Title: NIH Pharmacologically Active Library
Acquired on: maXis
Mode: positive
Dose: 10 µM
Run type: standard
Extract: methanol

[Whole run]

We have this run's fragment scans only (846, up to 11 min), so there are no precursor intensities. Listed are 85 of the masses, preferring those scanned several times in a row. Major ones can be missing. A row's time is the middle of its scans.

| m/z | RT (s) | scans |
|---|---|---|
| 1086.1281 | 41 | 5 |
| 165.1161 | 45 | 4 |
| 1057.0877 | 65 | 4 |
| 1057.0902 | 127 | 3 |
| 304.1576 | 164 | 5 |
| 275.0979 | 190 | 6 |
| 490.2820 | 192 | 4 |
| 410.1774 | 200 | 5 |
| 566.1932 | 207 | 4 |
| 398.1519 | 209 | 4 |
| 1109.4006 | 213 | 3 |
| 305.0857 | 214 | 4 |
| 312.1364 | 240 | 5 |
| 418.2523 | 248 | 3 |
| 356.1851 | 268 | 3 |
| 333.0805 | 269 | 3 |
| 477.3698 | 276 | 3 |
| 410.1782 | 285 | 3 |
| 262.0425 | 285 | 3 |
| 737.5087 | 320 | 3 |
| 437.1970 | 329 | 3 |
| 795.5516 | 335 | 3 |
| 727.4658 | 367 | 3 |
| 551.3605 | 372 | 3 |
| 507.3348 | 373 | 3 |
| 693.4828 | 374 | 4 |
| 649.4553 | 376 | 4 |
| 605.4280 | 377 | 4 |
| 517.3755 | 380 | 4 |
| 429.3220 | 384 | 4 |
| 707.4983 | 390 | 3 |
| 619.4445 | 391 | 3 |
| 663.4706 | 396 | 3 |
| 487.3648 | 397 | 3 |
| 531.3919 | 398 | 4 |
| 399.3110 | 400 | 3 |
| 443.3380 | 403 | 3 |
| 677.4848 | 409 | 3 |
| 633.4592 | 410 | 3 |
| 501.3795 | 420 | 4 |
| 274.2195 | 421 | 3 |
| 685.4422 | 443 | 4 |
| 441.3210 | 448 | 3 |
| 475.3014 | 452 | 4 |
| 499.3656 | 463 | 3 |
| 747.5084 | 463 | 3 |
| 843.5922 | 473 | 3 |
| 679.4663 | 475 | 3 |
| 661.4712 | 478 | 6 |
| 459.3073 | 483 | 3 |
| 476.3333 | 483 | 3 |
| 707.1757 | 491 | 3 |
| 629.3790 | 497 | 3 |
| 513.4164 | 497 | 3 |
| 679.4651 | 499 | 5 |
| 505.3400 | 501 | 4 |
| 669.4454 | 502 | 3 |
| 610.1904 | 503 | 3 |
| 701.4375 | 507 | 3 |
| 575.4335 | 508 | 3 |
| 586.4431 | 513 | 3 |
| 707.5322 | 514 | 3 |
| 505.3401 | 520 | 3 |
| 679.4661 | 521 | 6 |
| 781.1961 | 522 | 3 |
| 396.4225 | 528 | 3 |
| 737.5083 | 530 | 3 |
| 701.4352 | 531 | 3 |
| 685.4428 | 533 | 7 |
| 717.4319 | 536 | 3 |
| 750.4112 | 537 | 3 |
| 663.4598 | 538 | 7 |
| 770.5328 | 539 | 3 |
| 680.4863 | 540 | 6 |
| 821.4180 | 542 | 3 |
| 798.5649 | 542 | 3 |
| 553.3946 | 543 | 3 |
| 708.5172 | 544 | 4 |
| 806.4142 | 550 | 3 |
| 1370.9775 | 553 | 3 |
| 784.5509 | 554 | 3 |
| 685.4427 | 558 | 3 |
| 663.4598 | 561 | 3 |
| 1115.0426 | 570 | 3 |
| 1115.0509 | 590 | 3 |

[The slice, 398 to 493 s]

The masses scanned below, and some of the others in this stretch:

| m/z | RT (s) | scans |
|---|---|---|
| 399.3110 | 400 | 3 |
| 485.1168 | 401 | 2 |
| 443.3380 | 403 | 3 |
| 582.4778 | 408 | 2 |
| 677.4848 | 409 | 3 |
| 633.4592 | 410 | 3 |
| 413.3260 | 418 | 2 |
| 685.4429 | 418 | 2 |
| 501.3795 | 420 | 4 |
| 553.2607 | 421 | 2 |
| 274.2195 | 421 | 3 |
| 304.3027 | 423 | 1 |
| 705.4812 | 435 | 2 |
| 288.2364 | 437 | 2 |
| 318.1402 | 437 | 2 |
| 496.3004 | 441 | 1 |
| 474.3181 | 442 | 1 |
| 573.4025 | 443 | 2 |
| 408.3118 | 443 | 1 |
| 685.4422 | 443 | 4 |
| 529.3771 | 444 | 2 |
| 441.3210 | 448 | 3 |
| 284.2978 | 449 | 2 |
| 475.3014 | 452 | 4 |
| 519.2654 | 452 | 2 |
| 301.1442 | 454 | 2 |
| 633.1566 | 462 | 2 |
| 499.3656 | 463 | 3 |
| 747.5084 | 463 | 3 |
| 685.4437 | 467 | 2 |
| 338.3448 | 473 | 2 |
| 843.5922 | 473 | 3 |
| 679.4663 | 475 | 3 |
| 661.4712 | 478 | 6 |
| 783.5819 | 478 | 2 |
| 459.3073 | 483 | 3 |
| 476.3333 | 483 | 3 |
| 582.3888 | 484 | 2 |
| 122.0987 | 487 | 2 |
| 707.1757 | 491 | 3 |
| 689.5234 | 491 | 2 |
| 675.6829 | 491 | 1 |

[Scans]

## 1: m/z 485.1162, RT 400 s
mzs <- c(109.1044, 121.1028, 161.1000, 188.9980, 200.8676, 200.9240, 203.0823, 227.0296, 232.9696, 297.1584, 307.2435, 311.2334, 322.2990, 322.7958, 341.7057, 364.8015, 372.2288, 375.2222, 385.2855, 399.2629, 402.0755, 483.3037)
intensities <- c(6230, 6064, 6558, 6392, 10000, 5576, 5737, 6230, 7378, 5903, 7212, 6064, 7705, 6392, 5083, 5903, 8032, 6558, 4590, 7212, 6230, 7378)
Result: Best ion formula, uncertain: C23H21F3N2NaO3S+. This ion alone may not settle the call. Some main peaks are unassigned, so the spectrum may be mixed.

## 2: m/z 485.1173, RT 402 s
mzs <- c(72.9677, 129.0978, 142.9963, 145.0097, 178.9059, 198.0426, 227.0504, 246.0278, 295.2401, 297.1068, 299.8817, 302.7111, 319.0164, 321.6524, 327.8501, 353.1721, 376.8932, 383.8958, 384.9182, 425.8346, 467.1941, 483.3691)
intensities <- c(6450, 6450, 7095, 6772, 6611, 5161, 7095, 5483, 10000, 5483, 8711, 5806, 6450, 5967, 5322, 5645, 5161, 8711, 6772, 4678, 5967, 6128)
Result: Best ion formula, uncertain: C23H21F3N2NaO3S+. This ion alone may not settle the call. Some main peaks are unassigned, so the spectrum may be mixed.

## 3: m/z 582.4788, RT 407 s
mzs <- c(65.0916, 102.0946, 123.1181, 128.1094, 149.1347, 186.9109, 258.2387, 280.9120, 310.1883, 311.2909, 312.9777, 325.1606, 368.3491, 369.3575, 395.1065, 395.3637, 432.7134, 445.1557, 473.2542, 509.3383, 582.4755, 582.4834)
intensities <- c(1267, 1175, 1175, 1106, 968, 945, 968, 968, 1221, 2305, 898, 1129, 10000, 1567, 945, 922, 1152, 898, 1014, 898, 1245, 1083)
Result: Best ion formula, uncertain: C34H64NO6+. A better scan would help confirm this.
Fragment ions: 123.1181: C9H15+; 311.2909: C20H39O2+; 368.3491: C23H46NO2+; 582.4755: precursor

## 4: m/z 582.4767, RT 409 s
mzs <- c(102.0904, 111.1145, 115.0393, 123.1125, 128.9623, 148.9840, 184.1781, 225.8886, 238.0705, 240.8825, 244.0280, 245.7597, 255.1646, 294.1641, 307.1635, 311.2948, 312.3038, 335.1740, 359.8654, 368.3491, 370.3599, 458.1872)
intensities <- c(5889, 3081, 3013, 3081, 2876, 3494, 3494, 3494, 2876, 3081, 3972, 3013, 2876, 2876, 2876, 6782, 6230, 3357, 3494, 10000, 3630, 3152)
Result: Best ion formula, uncertain: C34H64NO6+. A better scan would help confirm this. Some main peaks are unassigned, so the spectrum may be mixed.

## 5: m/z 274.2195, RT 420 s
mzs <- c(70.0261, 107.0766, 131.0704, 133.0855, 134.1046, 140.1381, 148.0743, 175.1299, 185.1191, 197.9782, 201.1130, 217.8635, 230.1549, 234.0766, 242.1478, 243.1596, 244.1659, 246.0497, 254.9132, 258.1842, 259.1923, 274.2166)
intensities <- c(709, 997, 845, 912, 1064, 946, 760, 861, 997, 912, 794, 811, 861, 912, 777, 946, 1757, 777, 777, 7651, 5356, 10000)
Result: Likely formula C18H27NO ([M+H]+, ion C18H28NO+). A better scan would help confirm this.
Possible structures for C18H27NO [M+H]+ (probability): 5,7-ditert-butyl-2-propan-2-yl-1,3-benzoxazole, CC(C)c1nc2cc(C(C)(C)C)cc(C(C)(C)C)c2o1 0.20; CC(C)(C)c1cc(C2=NCCC2)cc(C(C)(C)C)c1O (in silico) 0.09; none of these 0.71
Fragment ions: 148.0743: C9H10NO+ (C9H18 lost); 230.1549: C15H20NO+ (C3H8 lost); 258.1842: C17H24NO+ (CH4 lost); 274.2166: precursor

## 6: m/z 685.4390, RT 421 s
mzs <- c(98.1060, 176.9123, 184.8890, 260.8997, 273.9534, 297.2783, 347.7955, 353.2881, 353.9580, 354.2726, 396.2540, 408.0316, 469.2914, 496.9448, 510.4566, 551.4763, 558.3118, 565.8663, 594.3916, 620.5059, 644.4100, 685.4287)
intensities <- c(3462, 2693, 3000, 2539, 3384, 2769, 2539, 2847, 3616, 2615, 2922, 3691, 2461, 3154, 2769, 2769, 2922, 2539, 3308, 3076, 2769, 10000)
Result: Composition C42H63NaO4P+; not identified further. This ion alone may not settle the call. Some main peaks are unassigned, so the spectrum may be mixed.

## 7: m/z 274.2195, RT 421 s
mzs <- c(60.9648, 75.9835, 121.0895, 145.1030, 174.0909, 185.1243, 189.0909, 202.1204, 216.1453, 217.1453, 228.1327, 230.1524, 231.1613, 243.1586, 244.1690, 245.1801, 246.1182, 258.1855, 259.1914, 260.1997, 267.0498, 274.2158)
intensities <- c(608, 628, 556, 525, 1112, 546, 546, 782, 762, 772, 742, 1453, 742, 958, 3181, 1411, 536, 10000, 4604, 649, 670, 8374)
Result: Best ion formula, uncertain: C18H28NO+. A better scan would help confirm this.
Possible structures for C18H27NO [M+H]+ (probability): 5,7-ditert-butyl-2-propan-2-yl-1,3-benzoxazole, CC(C)c1nc2cc(C(C)(C)C)cc(C(C)(C)C)c2o1 0.20; CC(C)(C)c1cc(C2=NCCC2)cc(C(C)(C)C)c1O (in silico) 0.09; none of these 0.71
Fragment ions: 174.0909: C11H12NO+ (C7H16 lost); 202.1204: C13H16NO+ (C5H12 lost); 230.1524: C15H20NO+ (C3H8 lost); 244.1690: C16H22NO+ (C2H6 lost); 258.1855: C17H24NO+ (CH4 lost); 260.1997: C17H26NO+ (CH2 lost); 274.2158: precursor

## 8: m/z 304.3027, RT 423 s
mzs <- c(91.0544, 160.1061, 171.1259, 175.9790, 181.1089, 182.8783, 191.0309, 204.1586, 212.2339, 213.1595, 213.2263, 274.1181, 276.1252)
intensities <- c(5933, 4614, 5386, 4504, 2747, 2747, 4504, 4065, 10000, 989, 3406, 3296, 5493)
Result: Best ion formula, uncertain: C21H38N+. A better scan would help confirm this. Some main peaks are unassigned, so the spectrum may be mixed.

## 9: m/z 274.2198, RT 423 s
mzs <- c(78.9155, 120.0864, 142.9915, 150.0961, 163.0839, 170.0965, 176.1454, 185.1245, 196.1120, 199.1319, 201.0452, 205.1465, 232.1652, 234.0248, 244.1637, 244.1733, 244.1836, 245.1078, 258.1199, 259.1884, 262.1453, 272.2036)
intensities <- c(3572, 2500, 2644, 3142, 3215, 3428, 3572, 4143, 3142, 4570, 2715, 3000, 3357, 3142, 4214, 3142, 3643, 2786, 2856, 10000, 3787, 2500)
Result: Best ion formula, uncertain: C18H28NO+. A better scan would help confirm this. Some main peaks are unassigned, so the spectrum may be mixed.

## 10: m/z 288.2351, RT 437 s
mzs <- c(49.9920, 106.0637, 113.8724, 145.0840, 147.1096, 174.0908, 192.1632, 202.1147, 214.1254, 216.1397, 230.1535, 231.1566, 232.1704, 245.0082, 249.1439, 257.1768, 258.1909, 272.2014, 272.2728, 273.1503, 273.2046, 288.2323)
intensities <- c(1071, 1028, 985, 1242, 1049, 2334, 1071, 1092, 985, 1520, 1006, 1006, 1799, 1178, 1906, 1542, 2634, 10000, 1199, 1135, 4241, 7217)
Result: Best ion formula, uncertain: C19H30NO+. A better scan would help confirm this.

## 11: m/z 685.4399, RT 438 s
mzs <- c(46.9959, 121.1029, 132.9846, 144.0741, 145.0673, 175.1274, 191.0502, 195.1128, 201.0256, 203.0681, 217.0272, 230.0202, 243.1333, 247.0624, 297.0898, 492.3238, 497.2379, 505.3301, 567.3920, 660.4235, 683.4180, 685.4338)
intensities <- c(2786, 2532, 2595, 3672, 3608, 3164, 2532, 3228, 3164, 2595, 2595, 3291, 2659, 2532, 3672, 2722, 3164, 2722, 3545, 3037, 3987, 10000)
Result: Best ion formula, uncertain: C42H63NaO4P+. This ion alone may not settle the call.

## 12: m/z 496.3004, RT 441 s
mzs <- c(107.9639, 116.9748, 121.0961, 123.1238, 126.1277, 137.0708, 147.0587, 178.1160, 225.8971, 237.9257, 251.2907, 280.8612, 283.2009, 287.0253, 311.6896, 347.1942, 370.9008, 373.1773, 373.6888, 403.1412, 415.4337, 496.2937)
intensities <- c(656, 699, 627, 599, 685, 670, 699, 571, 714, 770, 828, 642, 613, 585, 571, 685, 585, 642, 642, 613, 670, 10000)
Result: Best ion formula, uncertain: C28H44NNaO3P+. This ion alone may not settle the call.

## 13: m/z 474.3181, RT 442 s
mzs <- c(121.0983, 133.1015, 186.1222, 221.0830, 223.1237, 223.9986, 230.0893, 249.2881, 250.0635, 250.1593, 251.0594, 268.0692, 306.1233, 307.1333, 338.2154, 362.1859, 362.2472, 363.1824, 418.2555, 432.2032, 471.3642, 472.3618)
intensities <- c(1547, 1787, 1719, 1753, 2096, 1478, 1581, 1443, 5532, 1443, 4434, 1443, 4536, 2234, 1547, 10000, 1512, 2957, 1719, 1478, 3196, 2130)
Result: Best ion formula, uncertain: C28H45NO3P+. A better scan would help confirm this.

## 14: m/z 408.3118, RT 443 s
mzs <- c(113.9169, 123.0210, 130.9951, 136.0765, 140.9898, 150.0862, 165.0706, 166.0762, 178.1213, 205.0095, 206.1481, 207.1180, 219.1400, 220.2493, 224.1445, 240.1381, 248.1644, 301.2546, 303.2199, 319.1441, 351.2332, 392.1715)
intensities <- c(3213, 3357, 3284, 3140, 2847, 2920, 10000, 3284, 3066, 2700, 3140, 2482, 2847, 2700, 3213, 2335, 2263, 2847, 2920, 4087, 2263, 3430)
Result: Best ion formula, uncertain: C24H42NO4+.

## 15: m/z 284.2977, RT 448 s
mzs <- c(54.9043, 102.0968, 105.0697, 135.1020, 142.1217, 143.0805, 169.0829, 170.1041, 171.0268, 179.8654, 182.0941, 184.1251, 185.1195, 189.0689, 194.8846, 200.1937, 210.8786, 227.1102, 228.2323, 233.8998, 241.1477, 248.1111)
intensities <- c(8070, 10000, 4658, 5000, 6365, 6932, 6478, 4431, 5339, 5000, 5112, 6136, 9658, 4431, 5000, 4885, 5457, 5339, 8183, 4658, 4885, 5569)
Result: Best ion formula, uncertain: C18H38NO+. A better scan would help confirm this. Some main peaks are unassigned, so the spectrum may be mixed.

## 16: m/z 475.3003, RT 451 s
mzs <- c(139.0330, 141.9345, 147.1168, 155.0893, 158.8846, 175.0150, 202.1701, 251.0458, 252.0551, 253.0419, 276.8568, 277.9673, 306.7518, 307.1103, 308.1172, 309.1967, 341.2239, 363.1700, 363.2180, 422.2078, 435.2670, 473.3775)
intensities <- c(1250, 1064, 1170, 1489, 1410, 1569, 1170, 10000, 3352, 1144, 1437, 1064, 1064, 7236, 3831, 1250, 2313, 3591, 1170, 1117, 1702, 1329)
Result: [M+H]+ of C28H43O4P; best candidate, uncertain: bis(2,4-ditert-butylphenyl) hydrogen phosphate, CC(C)(C)c1ccc(OP(=O)(O)Oc2ccc(C(C)(C)C)cc2C(C)(C)C)c(C(C)(C)C)c1. A better scan would help confirm this.
Possible structures for C28H43O4P [M+H]+ (probability): bis(2,4-ditert-butylphenyl) hydrogen phosphate, CC(C)(C)c1ccc(OP(=O)(O)Oc2ccc(C(C)(C)C)cc2C(C)(C)C)c(C(C)(C)C)c1 0.60; none of these 0.40
Fragment ions: 147.1168: C11H15+; 175.0150: C6H8O4P+; 307.1103: C16H20O4P+ (C12H24 lost); 363.1700: C20H28O4P+ (C8H16 lost); 435.2670: C25H40O4P+ (C3H4 lost)

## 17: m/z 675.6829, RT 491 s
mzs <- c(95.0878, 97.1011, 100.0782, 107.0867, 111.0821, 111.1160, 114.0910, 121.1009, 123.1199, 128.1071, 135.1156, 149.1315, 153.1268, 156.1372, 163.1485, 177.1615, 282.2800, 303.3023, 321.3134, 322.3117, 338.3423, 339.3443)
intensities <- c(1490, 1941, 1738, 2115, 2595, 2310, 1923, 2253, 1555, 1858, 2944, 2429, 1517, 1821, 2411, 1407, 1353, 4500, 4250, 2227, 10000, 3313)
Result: Composition C44H87N2O2+; not identified further.
Fragment ions: 97.1011: C7H13+; 107.0867: C8H11+; 111.1160: C8H15+; 114.0910: C6H12NO+; 121.1009: C9H13+; 128.1071: C7H14NO+; 135.1156: C10H15+; 149.1315: C11H17+; 153.1268: C10H17O+; 156.1372: C9H18NO+; 163.1485: C12H19+; 177.1615: C13H21+; 282.2800: C18H36NO+; 321.3134: C22H41O+; 322.3117: C21H40NO+; 338.3423: C22H44NO+

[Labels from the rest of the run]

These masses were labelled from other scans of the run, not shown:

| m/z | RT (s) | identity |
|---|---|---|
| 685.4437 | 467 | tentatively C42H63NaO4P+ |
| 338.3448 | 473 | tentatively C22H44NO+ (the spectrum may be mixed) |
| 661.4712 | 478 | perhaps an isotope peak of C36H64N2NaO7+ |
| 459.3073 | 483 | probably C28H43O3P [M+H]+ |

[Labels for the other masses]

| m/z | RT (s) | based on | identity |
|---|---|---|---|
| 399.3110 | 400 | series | likely an ethoxylated polymer, in a series with steps of C2H4O |
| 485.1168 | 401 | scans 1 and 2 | tentatively C23H21F3N2NaO3S+ (the spectrum may be mixed) |
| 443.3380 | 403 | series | likely an ethoxylated polymer, in a series with steps of C2H4O |
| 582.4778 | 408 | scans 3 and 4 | tentatively C34H64NO6+ |
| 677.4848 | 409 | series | likely an ethoxylated polymer, in a series with steps of C2H4O |
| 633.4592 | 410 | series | likely an ethoxylated polymer, in a series with steps of C2H4O |
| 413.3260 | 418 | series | likely an ethoxylated polymer, in a series with steps of C2H4O |
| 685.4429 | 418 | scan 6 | probably C42H63NaO4P+ (the spectrum may be mixed) |
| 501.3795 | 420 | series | likely an ethoxylated polymer, in a series with steps of C2H4O |
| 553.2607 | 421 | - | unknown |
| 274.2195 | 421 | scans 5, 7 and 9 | probably C18H27NO [M+H]+ |
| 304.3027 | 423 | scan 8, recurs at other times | tentatively C21H38N+ (the spectrum may be mixed) (perhaps background, or a peak's tail) |
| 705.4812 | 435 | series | likely an ethoxylated polymer, in a series with steps of C2H4O |
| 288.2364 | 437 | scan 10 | tentatively C19H30NO+ |
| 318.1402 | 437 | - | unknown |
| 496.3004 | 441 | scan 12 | tentatively C28H44NNaO3P+ |
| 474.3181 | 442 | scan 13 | tentatively C28H45NO3P+ |
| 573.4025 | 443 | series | likely an ethoxylated polymer, in a series with steps of C2H4O |
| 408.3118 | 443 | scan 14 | tentatively C24H42NO4+ |
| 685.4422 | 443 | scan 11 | tentatively C42H63NaO4P+ |
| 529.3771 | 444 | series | likely an ethoxylated polymer, in a series with steps of C2H4O |
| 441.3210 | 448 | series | likely an ethoxylated polymer, in a series with steps of C2H4O |
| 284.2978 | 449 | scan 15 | tentatively C18H38NO+ (the spectrum may be mixed) |
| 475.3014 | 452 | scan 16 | tentatively bis(2,4-ditert-butylphenyl) hydrogen phosphate, C28H43O4P [M+H]+, usually a lab contaminant |
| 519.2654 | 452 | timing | probably [M+2Na-H]+ of the molecule that gives 475.3014 (C28H43O4P), usually a lab contaminant |
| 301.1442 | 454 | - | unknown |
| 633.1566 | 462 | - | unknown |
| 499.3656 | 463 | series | likely an ethoxylated polymer, in a series with steps of C2H4O |
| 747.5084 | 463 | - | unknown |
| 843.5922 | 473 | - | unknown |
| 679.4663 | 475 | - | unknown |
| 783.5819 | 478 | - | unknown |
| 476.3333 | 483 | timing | probably [M+NH4]+ of the molecule that gives 459.3073 (C28H43O3P) |
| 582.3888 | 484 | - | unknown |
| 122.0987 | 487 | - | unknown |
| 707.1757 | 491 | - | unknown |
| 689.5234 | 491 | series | likely an ethoxylated polymer, in a series with steps of C2H4O |
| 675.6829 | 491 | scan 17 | C44H87N2O2+ |

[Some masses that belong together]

- At 452 s, 2 masses probably come from one molecule, tentatively bis(2,4-ditert-butylphenyl) hydrogen phosphate (C28H43O4P), usually a lab contaminant: 475.3014 [M+H]+ and 519.2654 [M+2Na-H]+.
- At 483 s, 2 masses probably come from one molecule, C28H43O3P: 459.3073 [M+H]+ and 476.3333 [M+NH4]+.